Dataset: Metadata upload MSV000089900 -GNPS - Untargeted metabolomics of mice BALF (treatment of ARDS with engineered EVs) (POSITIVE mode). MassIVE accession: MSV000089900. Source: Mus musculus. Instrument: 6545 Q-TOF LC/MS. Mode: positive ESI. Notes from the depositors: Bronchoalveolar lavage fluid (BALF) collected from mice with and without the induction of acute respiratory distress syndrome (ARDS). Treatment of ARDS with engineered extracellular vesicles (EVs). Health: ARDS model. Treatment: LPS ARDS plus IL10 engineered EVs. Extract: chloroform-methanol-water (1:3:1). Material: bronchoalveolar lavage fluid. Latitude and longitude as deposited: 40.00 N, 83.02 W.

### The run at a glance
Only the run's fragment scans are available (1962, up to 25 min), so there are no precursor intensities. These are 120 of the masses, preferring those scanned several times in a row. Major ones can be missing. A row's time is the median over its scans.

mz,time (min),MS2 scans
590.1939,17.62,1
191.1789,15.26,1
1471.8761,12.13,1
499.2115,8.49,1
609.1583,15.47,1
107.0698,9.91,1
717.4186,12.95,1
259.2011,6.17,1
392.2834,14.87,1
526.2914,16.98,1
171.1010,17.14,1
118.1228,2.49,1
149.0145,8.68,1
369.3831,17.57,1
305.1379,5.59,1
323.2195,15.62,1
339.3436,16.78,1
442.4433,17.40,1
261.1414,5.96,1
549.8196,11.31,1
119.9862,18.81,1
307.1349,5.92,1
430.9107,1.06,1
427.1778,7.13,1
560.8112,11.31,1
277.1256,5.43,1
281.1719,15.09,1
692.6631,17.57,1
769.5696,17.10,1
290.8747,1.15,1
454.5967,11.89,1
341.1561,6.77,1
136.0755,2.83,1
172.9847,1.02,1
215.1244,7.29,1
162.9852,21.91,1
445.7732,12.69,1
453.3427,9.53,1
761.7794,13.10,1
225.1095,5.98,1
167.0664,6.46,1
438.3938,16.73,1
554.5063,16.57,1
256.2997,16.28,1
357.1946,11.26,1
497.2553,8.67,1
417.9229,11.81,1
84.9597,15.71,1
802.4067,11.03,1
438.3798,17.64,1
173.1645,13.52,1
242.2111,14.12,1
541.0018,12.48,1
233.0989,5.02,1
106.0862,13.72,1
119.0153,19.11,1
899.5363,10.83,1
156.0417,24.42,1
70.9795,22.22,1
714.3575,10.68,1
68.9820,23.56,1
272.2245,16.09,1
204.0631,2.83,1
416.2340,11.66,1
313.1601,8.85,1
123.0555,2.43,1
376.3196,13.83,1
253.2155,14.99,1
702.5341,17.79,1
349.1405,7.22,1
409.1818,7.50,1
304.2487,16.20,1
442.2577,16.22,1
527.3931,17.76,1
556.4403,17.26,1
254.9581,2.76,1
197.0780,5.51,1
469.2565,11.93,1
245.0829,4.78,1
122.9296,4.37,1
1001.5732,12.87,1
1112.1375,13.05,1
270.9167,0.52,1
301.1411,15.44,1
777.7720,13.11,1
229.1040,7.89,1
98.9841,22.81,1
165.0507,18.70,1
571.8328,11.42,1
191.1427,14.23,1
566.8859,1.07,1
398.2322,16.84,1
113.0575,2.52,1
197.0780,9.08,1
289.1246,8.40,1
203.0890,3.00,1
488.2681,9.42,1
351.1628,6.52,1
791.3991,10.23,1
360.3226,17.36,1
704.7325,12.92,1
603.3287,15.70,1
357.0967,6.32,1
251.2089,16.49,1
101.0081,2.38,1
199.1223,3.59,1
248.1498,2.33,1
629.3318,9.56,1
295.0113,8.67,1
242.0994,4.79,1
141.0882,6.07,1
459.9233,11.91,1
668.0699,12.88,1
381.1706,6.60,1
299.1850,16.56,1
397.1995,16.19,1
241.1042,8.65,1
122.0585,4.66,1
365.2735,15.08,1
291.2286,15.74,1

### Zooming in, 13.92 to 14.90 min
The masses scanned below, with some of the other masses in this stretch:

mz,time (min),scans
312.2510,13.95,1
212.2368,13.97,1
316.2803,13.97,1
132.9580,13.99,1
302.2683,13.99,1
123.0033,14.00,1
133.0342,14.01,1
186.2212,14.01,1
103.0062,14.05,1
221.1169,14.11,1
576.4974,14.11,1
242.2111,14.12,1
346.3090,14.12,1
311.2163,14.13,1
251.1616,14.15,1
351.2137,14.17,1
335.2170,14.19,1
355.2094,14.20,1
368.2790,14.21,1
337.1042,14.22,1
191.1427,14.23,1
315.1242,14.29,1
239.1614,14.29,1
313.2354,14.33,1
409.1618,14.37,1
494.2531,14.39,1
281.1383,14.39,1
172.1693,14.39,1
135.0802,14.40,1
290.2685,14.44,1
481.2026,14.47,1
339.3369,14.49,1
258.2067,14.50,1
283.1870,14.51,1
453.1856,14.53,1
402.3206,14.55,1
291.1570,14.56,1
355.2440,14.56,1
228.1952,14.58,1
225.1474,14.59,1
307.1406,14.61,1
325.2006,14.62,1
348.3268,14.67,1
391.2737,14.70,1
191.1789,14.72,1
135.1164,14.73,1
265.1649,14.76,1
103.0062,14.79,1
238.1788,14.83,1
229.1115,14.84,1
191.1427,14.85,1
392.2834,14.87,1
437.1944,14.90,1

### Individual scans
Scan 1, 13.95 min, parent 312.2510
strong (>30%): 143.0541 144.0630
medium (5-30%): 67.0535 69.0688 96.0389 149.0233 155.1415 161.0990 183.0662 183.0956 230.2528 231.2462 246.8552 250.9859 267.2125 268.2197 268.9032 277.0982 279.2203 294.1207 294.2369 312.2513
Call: Tentative composition C16H35NNaO3+. Another ion of the same compound would help confirm this. Estimated probability 0.84.
Peak formulas, by exact mass:
- 312.2513: C16H35NNaO3+ precursor
- 294.2369: C16H33NNaO2+ (loss of H2O)
- 155.1415: C10H19O+
- 144.0630: C4H11NNaO3+ (loss of C12H24)
- 69.0688: C5H9+
- 67.0535: C5H7+

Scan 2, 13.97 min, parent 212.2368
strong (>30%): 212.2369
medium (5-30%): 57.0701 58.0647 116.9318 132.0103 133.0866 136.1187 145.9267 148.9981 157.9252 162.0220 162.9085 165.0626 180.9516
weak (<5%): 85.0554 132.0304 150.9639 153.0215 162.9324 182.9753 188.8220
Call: Tentative composition C14H30N+.

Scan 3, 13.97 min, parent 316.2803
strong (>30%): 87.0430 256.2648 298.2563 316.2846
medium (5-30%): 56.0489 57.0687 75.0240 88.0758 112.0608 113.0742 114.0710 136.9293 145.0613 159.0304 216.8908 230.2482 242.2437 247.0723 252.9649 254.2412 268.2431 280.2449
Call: No confident formula. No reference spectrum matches.

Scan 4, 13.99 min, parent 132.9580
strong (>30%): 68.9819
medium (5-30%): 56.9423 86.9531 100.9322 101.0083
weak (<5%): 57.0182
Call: Reads as inorganic or metal-containing ion. Estimated probability 0.80.

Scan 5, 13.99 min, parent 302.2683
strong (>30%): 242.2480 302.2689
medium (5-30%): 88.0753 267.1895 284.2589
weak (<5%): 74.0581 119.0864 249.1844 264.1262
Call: Ion C17H36NO3+, likely [M+H]+ of C17H35NO3; structure open. This scan alone may not settle the call. Estimated probability 0.80.
Peak formulas, by exact mass:
- 302.2689: C17H36NO3+ precursor
- 284.2589: C17H34NO2+ (loss of H2O)
- 242.2480: C15H32NO+ (loss of C2H4O2)
- 119.0864: C9H11+
- 88.0753: C4H10NO+

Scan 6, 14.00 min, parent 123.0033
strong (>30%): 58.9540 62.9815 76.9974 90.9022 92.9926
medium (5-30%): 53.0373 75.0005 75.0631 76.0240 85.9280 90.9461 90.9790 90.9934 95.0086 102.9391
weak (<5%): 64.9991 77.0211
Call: Reads as inorganic or metal-containing ion. This scan alone may not settle the call. Estimated probability 0.77.

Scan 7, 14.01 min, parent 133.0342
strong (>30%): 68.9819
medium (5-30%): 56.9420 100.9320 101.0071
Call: Reads as magnesium adduct ion (MgC3H9O4+). Estimated probability 0.74.

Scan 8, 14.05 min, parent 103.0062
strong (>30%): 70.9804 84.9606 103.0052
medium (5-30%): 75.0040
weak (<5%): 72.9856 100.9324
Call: Reads as inorganic or metal-containing ion. Estimated probability 0.80.

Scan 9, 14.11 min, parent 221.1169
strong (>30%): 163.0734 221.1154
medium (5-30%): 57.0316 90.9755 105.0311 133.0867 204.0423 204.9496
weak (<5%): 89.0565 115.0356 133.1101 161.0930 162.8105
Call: Tentative composition C13H17O3+.

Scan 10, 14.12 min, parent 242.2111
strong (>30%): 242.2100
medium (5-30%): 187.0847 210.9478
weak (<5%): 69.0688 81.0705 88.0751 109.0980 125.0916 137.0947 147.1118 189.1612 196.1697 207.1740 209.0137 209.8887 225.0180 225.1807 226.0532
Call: Tentative composition C14H28NO2+.

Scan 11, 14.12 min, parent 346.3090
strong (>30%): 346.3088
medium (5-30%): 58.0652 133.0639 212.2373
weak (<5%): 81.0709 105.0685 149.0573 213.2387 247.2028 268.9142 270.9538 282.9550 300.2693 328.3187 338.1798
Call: Ion C23H40NO+, likely [M]+ of C23H40NO; structure open. Estimated probability 0.84. Class: Benzene and substituted derivatives.
Peak formulas, by exact mass:
- 346.3088: C23H40NO+ precursor
- 300.2693: C21H34N+ (loss of C2H6O)
- 247.2028: C17H27O+ (loss of C6H13N)
- 212.2373: C14H30N+ (loss of C9H10O)
- 133.0639: C9H9O+
- 105.0685: C8H9+
- 81.0709: C6H9+
- 58.0652: C3H8N+
Possible structures for C23H40NO [M]+ (probability):
- CCCCCCCCCCCC[N+](C)(C)Cc1ccc(C(C)=O)cc1 (in silico) 0.20
- dodecyl-dimethyl-[(2R)-1-oxo-1-phenylpropan-2-yl]azanium, CCCCCCCCCCCC[N+](C)(C)C(C)C(=O)c1ccccc1 0.03
- other 0.77

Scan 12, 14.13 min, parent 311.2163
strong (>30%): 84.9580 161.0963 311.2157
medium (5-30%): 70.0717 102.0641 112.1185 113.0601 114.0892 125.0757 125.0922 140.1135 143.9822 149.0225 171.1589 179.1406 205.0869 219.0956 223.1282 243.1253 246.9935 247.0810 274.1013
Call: No confident formula. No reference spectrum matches.

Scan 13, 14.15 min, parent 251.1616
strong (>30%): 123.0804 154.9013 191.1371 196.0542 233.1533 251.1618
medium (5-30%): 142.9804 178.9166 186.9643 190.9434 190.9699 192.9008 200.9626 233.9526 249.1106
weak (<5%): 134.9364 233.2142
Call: Tentative composition C15H23O3+. The call may need more than this one scan.

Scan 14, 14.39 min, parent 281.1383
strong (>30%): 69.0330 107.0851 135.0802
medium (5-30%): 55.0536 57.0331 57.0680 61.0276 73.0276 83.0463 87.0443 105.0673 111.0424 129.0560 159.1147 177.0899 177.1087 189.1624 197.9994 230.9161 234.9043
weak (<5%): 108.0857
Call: Composition C15H21O5+; not identified further. Estimated probability 1.00.
Peak formulas, by exact mass:
- 177.0899: C11H13O2+ (loss of C4H8O3)
- 159.1147: C12H15+ (loss of C3H6O5)
- 135.0802: C9H11O+ (loss of C6H10O4)
- 111.0424: C6H7O2+ (loss of C9H14O3)
- 107.0851: C8H11+ (loss of C7H10O5)
- 87.0443: C4H7O2+ (loss of C11H14O3)
- 73.0276: C3H5O2+
- 69.0330: C4H5O+
- 61.0276: C2H5O2+
- 57.0331: C3H5O+
- 55.0536: C4H7+
Possible structures for C15H22O6 [M+H-H2O]+ (probability):
- Cc1ccc(C2OC(CO)C(O)C(C(O)CO)O2)cc1C 0.18
- Cc1ccc(C2OCC(O)C(C(O)C(O)CO)O2)cc1C 0.08
- other 0.74

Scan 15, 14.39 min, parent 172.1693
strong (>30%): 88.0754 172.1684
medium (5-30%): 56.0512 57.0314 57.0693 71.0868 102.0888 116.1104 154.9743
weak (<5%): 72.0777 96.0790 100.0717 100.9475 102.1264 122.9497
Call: Ion C10H22NO+, likely [M+H]+ of C10H21NO; structure open. Estimated probability 0.98.
Peak formulas, by exact mass:
- 172.1684: C10H22NO+ precursor
- 102.1264: C6H16N+ (loss of C4H6O)
- 88.0754: C4H10NO+ (loss of C6H12)
- 57.0693: C4H9+ (loss of C6H13NO)
Possible structures for C10H21NO [M+H]+ (probability):
- Decanamide, CCCCCCCCCC(N)=O 0.32
- 4-hexylmorpholine, CCCCCCN1CCOCC1 0.06
- other 0.62

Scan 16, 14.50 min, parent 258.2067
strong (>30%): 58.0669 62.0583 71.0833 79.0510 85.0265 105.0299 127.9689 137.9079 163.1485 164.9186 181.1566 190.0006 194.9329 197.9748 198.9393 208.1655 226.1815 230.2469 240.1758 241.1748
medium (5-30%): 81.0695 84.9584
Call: Composition C14H28NO3+; not identified further. This scan alone may not settle the call. Much of the strong signal is not assigned to this ion.

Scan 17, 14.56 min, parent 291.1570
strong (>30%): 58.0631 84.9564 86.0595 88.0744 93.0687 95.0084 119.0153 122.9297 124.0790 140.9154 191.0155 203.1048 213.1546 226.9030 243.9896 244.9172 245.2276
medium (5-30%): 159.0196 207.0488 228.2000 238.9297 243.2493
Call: No confident formula. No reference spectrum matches.

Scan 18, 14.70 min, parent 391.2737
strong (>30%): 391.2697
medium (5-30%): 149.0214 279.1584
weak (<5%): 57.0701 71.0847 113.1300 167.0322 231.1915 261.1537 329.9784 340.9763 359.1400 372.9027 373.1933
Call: No confident formula. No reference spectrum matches.

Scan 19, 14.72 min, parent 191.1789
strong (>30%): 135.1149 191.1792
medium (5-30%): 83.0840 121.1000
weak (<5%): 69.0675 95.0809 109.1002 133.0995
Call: Composition C14H23+; not identified further. Estimated probability 1.00.
Peak formulas, by exact mass:
- 191.1792: C14H23+ precursor
- 135.1149: C10H15+ (loss of C4H8)
- 133.0995: C10H13+ (loss of C4H10)
- 121.1000: C9H13+ (loss of C5H10)
- 109.1002: C8H13+ (loss of C6H10)
- 83.0840: C6H11+ (loss of C8H12)

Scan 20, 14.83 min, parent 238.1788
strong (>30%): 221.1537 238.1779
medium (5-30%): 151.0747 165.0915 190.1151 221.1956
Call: Composition C14H24NO2+; not identified further. Estimated probability 0.99.
Peak formulas, by exact mass:
- 238.1779: C14H24NO2+ precursor
- 221.1537: C14H21O2+ (loss of NH3)
- 165.0915: C10H13O2+ (loss of C4H11N)
- 151.0747: C9H11O2+ (loss of C5H13N)

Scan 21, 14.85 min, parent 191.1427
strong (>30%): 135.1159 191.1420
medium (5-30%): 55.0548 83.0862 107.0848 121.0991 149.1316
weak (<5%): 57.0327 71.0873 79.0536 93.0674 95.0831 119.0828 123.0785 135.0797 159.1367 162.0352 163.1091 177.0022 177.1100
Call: Ion C13H19O+, likely [M+H]+ of C13H18O; structure open. Estimated probability 0.93.
Peak formulas, by exact mass:
- 191.1420: C13H19O+ precursor
- 149.1316: C11H17+ (loss of C2H2O)
- 135.1159: C10H15+ (loss of C3H4O)
- 135.0797: C9H11O+ (loss of C4H8)
- 123.0785: C8H11O+ (loss of C5H8)
- 121.0991: C9H13+ (loss of C4H6O)
- 107.0848: C8H11+ (loss of C5H8O)
- 83.0862: C6H11+ (loss of C7H8O)
- 79.0536: C6H7+ (loss of C7H12O)
- 57.0327: C3H5O+ (loss of C10H14)
- 55.0548: C4H7+ (loss of C9H12O)
Possible structures for C13H18O [M+H]+ (probability):
- Damascenone, CC=CC(=O)C1=C(C)C=CCC1(C)C 0.47
- C=CC=CC1C(=C)CC(=O)CC1(C)C 0.13
- other 0.40

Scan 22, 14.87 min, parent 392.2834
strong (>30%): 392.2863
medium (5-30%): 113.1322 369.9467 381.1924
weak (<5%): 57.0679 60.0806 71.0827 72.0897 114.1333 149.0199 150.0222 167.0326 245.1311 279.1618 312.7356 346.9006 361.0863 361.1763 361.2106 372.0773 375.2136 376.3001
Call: No confident formula. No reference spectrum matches.

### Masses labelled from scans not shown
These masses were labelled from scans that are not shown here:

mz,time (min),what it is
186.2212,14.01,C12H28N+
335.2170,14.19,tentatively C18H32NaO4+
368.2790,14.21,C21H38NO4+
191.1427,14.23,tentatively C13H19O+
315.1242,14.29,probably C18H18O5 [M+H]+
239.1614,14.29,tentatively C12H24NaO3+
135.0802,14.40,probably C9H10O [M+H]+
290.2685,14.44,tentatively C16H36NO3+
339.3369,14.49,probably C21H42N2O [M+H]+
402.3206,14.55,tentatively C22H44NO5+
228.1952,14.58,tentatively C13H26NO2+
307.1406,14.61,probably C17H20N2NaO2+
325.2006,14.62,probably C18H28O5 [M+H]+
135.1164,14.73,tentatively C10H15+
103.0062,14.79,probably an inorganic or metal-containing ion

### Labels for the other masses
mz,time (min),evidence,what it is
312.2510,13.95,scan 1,tentatively C16H35NNaO3+
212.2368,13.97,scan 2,tentatively C14H30N+
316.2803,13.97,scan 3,unknown
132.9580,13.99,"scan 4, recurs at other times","probably an inorganic or metal-containing ion (perhaps background, or a peak's tail)"
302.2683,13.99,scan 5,probably C17H35NO3 [M+H]+
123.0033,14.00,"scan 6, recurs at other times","probably an inorganic or metal-containing ion (perhaps background, or a peak's tail)"
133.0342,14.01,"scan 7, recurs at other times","probably a magnesium adduct ion (perhaps background, or a peak's tail)"
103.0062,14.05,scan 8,probably an inorganic or metal-containing ion
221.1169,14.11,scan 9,tentatively C13H17O3+
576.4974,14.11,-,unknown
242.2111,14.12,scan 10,tentatively C14H28NO2+
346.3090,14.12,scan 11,probably C23H40NO [M]+
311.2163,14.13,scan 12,unknown
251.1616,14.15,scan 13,tentatively C15H23O3+
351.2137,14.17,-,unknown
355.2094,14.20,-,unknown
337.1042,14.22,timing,probably [M+Na]+ of the molecule that gives 315.1242 (C18H18O5)
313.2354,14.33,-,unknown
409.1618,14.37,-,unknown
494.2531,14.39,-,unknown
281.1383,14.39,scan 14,C15H21O5+
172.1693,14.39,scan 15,probably C10H21NO [M+H]+
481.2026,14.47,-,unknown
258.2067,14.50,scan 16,probably C14H28NO3+ (the spectrum may be mixed)
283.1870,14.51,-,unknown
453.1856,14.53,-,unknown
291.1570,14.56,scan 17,unknown
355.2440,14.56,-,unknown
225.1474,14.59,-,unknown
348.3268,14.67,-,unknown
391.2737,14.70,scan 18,unknown
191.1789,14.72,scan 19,C14H23+
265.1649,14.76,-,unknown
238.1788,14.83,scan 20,C14H24NO2+
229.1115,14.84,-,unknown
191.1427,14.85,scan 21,probably C13H18O [M+H]+
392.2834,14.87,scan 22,unknown
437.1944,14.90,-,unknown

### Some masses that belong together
- At 14.29 min, 2 masses probably come from one molecule, C18H18O5: 315.1242 [M+H]+ and 337.1042 [M+Na]+.